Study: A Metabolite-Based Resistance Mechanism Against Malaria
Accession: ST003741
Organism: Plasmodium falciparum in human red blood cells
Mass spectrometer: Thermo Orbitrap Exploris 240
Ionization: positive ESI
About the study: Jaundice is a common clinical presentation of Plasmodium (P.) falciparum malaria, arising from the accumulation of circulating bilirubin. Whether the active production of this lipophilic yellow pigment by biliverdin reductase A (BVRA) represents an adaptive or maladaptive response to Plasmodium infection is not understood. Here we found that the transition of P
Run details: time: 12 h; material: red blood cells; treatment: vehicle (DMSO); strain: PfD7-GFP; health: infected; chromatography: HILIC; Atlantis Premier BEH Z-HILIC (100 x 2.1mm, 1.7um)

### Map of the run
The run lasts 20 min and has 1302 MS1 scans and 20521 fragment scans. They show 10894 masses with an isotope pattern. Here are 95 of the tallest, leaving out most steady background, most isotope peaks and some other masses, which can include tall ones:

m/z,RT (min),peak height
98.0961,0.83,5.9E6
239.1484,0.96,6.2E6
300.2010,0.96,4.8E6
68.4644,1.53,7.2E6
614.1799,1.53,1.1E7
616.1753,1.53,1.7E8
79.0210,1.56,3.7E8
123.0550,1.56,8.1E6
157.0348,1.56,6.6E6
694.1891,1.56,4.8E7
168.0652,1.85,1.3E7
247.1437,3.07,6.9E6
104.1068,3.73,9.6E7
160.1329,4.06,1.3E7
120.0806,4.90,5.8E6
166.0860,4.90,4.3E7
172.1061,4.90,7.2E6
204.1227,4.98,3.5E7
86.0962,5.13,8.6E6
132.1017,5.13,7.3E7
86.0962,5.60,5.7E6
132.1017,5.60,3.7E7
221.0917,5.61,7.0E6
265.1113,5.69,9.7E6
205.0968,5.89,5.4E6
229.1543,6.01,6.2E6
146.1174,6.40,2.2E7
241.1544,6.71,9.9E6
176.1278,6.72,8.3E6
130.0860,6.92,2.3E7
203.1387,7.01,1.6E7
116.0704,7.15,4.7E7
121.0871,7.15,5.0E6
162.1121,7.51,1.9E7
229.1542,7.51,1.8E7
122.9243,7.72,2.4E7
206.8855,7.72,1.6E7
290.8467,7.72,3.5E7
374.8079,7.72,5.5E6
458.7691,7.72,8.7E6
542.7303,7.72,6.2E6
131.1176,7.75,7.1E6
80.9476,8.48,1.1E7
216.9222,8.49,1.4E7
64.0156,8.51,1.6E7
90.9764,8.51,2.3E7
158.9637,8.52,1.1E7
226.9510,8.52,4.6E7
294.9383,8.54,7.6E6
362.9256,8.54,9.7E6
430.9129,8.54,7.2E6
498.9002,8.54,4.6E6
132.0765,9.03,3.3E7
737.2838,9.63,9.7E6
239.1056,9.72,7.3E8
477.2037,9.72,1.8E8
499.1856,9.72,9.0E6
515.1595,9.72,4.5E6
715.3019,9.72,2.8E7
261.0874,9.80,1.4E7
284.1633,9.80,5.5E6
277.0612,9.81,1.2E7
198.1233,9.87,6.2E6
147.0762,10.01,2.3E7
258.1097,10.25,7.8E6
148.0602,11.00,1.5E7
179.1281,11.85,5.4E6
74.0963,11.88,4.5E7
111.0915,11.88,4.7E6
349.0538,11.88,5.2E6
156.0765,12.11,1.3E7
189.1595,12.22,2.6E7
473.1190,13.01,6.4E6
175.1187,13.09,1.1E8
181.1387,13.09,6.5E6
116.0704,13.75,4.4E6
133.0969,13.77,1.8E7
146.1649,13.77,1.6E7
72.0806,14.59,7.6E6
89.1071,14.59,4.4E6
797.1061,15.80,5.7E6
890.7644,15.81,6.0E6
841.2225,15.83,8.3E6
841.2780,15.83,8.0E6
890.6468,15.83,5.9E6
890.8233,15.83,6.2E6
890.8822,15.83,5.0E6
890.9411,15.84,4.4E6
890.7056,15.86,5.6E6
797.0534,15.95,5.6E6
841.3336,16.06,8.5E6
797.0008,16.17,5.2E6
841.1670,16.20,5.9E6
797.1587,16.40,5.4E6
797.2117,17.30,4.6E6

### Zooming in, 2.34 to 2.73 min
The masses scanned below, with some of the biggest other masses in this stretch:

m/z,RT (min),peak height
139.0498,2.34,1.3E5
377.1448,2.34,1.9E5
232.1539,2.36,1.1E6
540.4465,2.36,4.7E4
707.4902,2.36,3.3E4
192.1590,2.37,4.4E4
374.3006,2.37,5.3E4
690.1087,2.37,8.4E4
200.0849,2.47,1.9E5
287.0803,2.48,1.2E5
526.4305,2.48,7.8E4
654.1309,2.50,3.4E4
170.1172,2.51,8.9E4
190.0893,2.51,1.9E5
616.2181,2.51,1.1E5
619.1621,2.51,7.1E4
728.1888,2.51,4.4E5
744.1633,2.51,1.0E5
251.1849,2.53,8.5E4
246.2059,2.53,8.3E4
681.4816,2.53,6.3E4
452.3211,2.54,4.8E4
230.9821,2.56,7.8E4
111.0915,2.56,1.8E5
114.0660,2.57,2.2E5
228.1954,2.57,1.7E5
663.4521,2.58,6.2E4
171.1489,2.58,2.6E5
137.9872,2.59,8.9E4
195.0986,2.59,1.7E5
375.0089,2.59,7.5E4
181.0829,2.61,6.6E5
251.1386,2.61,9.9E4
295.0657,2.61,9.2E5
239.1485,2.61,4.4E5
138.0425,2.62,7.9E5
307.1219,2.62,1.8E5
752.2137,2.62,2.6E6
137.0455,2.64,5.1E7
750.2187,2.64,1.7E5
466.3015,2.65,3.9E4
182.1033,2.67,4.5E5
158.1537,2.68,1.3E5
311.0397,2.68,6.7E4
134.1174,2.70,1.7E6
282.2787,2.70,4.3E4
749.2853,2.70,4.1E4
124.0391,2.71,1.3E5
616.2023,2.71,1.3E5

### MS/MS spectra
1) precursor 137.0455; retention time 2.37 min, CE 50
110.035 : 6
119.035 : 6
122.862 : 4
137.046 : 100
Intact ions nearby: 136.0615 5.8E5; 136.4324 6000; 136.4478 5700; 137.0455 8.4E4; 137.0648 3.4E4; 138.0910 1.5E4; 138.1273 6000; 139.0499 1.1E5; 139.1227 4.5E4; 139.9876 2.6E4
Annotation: Tentatively Allopurinol, Oc1ncnc2n[nH]cc12 or a related isomer (C5H4N4O, [M+H]+). Estimated probability 0.53.
Ranked candidates for C5H4N4O [M+H]+:
Allopurinol, Oc1ncnc2n[nH]cc12 (0.49)
2-Hydroxypurine, O=c1ncc2[nH]cnc2[nH]1 (0.05)
Hypoxanthine, Oc1ncnc2nc[nH]c12 (0.05)
none of these (0.41)
Peaks:
110.035 C4H4N3O+ (loss of HCN)
119.035 C5H3N4+ (loss of H2O)
137.046 C5H5N4O+ (precursor)

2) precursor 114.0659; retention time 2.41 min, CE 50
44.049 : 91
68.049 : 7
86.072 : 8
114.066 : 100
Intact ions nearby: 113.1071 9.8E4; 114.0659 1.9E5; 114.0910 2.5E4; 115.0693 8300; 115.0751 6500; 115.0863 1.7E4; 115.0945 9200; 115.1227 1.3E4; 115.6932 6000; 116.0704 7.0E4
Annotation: Likely Creatinine, CN1CC(=O)NC1=N (C4H7N3O, [M+H]+). Estimated probability 0.84.
Ranked candidates for C4H7N3O [M+H]+:
Creatinine, CN1CC(=O)NC1=N (0.84)
none of these (0.16)
Peaks:
44.049 C2H6N+ (loss of C2H2N2O)
86.072 C3H8N3+ (loss of CO)
114.066 C4H8N3O+ (precursor)

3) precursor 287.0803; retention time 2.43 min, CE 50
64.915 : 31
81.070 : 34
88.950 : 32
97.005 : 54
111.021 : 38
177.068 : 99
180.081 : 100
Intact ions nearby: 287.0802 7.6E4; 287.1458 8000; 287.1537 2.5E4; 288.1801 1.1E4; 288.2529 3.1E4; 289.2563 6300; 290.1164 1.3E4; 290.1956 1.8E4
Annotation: Tentative composition C9H21O6P2+. Estimated probability 0.70.
Ranked candidates for C9H20O6P2 [M+H]+:
CCC1(COP(C)(=O)OC)COP(C)(=O)OC1 (0.37)
none of these (0.63)
Peaks:
81.070 C6H9+
97.005 CH6O3P+
111.021 C2H8O3P+
177.068 C7H14O3P+

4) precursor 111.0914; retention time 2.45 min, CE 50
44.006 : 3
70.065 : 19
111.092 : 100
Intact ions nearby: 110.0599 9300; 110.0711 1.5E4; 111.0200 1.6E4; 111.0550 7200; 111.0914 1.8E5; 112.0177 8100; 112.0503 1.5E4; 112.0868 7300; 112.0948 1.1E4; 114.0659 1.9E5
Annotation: The ion is C6H11N2+. A better scan would help confirm this. Estimated probability 0.97.
Peaks:
70.065 C4H8N+ (loss of C2H3N)
111.092 C6H11N2+ (precursor)

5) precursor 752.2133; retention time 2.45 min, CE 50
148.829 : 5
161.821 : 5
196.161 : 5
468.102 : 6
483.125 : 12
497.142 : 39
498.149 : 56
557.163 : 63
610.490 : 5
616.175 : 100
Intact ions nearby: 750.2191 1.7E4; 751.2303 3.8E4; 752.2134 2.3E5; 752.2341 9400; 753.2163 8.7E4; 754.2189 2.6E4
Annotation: Formula candidates: C32H38N3O18+ 0.69. The first would be C32H37N3O18 as [M+H]+. If C32H38N3O18+: assigned ions: 616.175 C28H30N3O13+, 498.149 C24H24N3O9+, 483.125 C20H23N2O12+.

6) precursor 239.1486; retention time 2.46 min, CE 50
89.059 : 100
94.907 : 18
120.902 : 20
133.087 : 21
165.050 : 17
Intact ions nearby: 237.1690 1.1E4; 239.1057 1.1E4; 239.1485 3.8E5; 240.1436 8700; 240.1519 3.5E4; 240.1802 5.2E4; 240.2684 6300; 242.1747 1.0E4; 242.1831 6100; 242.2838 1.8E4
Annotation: Tentatively pentaethylene glycol, OCCOCCOCCOCCOCCO (C10H22O6, [M+H]+). Estimated probability 0.52.
Ranked candidates for C10H22O6 [M+H]+:
pentaethylene glycol, OCCOCCOCCOCCOCCO (0.52)
none of these (0.48)
Peaks:
89.059 C4H9O2+
133.087 C6H13O3+

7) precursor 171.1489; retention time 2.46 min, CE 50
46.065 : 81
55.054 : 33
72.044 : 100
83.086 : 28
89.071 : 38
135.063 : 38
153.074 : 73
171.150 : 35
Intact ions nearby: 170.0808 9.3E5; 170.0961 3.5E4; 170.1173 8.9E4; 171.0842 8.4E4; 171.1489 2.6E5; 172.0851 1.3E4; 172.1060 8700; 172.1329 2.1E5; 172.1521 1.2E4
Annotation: Likely 3-Cyclohexyl-1,1-dimethylurea, CN(C)C(=O)NC1CCCCC1 (C9H18N2O, [M+H]+). Estimated probability 0.89. Likely class: Organic carbonic acids and derivatives.
Ranked candidates for C9H18N2O [M+H]+:
3-Cyclohexyl-1,1-dimethylurea, CN(C)C(=O)NC1CCCCC1 (0.89)
none of these (0.11)
Peaks:
46.065 C2H8N+
55.054 C4H7+
72.044 C3H6NO+ (loss of C6H13N)
83.086 C6H11+ (piece *C1CCCCC1)
89.071 C3H9N2O+ (loss of C6H10)
171.150 C9H19N2O+ (precursor)

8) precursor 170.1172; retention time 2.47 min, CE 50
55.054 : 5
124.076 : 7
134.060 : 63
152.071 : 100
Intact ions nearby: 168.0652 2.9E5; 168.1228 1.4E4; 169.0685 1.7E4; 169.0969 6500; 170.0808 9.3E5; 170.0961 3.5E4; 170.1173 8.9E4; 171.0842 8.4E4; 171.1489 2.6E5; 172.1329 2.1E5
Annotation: Tentative composition C9H16NO2+. A better scan would help confirm this. Some main peaks are unassigned, so the spectrum may be mixed. The spectrum may be mixed.

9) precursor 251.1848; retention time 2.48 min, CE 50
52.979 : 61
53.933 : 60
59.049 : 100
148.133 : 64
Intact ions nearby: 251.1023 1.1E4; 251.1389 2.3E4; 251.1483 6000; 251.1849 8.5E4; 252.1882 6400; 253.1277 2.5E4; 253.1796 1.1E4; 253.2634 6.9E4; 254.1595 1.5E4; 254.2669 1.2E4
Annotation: Tentative composition C12H27O5+. Some main peaks are unassigned, so the spectrum may be mixed.

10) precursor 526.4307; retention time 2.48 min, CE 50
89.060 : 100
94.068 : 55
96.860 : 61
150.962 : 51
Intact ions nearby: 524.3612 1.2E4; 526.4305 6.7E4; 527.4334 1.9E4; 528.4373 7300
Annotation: Tentative composition C27H60NO8+. A better scan would help confirm this. Some main peaks are unassigned, so the spectrum may be mixed.

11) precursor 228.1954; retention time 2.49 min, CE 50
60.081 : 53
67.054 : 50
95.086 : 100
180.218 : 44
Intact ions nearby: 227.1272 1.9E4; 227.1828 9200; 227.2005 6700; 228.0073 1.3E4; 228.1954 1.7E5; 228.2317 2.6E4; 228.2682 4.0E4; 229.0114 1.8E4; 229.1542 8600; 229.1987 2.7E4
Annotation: Likely formula C13H25NO2 ([M+H]+, ion C13H26NO2+). Estimated probability 0.72.
Peaks:
60.081 C3H10N+
67.054 C5H7+
95.086 C7H11+

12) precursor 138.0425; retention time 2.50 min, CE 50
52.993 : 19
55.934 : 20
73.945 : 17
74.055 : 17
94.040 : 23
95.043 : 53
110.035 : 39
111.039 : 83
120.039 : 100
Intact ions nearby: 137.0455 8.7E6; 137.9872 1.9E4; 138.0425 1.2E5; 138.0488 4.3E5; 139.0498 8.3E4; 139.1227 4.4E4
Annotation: By mass alone: 110.035 C4H4N3O+, 94.040 C4H4N3+. The spectrum may be mixed.

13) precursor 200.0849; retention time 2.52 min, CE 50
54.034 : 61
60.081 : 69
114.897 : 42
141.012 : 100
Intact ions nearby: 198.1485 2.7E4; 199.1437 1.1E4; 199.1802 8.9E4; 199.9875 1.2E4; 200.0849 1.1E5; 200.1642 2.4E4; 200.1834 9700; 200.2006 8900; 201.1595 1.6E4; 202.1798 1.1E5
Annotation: Tentative composition C8H14N3OS+. Estimated probability 0.89.
Peaks:
54.034 C3H4N+
60.081 C3H10N+
141.012 C5H5N2OS+ (loss of C3H9N)

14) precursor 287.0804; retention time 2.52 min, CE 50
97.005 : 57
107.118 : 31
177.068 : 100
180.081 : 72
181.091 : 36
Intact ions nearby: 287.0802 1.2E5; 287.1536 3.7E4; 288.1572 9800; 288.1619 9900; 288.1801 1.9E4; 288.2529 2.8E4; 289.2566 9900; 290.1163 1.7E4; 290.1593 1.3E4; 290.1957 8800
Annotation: Tentatively CCC1(COP(C)(=O)OC)COP(C)(=O)OC1 (C9H20O6P2, [M+H]+). A better scan would help confirm this. Estimated probability 0.65.
Ranked candidates for C9H20O6P2 [M+H]+:
CCC1(COP(C)(=O)OC)COP(C)(=O)OC1 (0.65)
none of these (0.35)
Peaks:
97.005 CH6O3P+
177.068 C7H14O3P+

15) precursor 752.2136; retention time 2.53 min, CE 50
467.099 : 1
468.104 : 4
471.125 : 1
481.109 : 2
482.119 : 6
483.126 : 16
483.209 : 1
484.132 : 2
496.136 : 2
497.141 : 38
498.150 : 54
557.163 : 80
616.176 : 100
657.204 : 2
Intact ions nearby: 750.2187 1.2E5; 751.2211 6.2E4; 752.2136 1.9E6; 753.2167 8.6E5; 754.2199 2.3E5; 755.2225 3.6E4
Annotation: Formula candidates: C32H38N3O18+ 0.73. The first would be C32H37N3O18 as [M+H]+. If C32H38N3O18+: fragments: 616.176 C28H30N3O13+, 498.150 C24H24N3O9+, 482.119 C23H20N3O9+, 468.104 C22H18N3O9+.

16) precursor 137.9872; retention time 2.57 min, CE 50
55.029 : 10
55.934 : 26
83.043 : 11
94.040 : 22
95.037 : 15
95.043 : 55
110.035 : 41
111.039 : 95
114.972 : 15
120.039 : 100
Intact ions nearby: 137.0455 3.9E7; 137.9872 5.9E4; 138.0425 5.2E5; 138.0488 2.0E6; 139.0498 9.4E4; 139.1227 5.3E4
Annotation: No confident match or formula. The spectrum may be mixed.

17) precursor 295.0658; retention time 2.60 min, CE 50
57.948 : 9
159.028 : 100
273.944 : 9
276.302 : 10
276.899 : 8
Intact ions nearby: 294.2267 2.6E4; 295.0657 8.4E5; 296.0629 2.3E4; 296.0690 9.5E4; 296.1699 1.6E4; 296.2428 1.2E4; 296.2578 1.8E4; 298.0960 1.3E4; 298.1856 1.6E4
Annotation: This mass peaks at the same time as that of scan 1, and together they fit one molecule, C5H4N4O, as [M+H]+ there and [2M+Na]+ here. That would make the ion C10H8N8NaO2+.
Peaks:
159.028 C5H4N4NaO+

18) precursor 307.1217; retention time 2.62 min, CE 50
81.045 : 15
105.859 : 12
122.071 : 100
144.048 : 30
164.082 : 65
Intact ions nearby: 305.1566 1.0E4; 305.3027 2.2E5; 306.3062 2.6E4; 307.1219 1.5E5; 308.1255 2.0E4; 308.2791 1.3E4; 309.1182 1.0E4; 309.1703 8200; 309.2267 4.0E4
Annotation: Likely formula C14H19N4O2S ([M]+, ion C14H19N4O2S+). Estimated probability 0.99. Likely class: Diazines.
Ranked candidates for C14H19N4O2S [M]+:
CC(=O)Nc1nc(C)ncc1C[n+]1csc(CCO)c1C (in silico) (0.20)
CC(=O)OCCc1sc[n+](Cc2cnc(C)nc2N)c1C (0.09)
CC(=O)Nc1ccc(C[n+]2csc(CCO)c2C)c(N)n1 (0.03)
none of these (0.68)
Peaks:
81.045 C4H5N2+
122.071 C6H8N3+
144.048 C6H10NOS+
164.082 C8H10N3O+

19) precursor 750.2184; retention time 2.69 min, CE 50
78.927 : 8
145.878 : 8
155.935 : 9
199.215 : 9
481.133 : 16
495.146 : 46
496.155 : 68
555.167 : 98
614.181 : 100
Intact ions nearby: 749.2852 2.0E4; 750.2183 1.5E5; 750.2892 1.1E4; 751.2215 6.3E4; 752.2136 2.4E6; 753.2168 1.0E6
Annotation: Formula candidates: C29H40N3O20+ 0.11.

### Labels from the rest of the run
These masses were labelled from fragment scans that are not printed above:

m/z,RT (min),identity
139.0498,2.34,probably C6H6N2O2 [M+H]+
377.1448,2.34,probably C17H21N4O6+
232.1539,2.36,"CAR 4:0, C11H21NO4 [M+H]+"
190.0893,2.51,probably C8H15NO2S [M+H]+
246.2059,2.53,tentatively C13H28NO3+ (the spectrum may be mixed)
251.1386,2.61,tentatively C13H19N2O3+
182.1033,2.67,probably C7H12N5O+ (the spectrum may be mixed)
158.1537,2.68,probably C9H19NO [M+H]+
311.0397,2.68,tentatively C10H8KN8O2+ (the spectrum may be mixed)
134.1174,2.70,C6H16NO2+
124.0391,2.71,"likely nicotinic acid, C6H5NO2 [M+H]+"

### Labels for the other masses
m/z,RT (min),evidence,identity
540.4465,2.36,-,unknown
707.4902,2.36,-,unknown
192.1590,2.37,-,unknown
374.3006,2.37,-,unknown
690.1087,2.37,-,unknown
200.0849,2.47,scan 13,tentatively C8H14N3OS+
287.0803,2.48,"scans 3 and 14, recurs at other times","tentatively CCC1(COP(C)(=O)OC)COP(C)(=O)OC1, C9H20O6P2 [M+H]+, usually a lab contaminant (perhaps background, or a peak's tail)"
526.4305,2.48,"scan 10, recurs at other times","tentatively C27H60NO8+ (the spectrum may be mixed) (perhaps background, or a peak's tail)"
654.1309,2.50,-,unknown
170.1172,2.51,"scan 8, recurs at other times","tentatively C9H16NO2+ (the spectrum may be mixed) (perhaps background, or a peak's tail)"
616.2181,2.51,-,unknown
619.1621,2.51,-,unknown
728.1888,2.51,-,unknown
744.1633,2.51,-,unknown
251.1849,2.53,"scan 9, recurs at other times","tentatively C12H27O5+ (the spectrum may be mixed) (perhaps background, or a peak's tail)"
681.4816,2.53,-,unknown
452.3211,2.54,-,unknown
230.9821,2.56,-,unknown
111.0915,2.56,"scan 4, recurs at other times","probably C6H11N2+ (perhaps background, or a peak's tail)"
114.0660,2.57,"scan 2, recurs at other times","likely Creatinine, C4H7N3O [M+H]+ (perhaps background, or a peak's tail)"
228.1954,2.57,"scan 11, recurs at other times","probably C13H25NO2 [M+H]+ (perhaps background, or a peak's tail)"
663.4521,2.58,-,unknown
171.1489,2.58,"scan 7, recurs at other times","likely 3-Cyclohexyl-1,1-dimethylurea, C9H18N2O [M+H]+ (perhaps background, or a peak's tail)"
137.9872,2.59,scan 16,unknown
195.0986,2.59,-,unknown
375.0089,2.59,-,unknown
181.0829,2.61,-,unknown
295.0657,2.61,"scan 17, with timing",probably [2M+Na]+ of the molecule that gives 137.0455 (tentatively Allopurinol or an isomer)
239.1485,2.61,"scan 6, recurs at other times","tentatively pentaethylene glycol, C10H22O6 [M+H]+, usually a lab contaminant (perhaps background, or a peak's tail)"
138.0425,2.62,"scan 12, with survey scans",probably an isotope peak of 137.0455
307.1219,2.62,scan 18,probably C14H19N4O2S [M]+
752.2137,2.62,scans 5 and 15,unknown
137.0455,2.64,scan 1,"tentatively Allopurinol or an isomer, C5H4N4O [M+H]+"
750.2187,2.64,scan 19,unknown
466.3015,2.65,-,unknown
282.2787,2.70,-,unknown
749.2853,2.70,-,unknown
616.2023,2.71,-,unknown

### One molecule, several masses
- At 2.64 min, 2 masses probably come from one molecule, tentatively Allopurinol or an isomer (C5H4N4O): 137.0455 [M+H]+ and 295.0657 [2M+Na]+.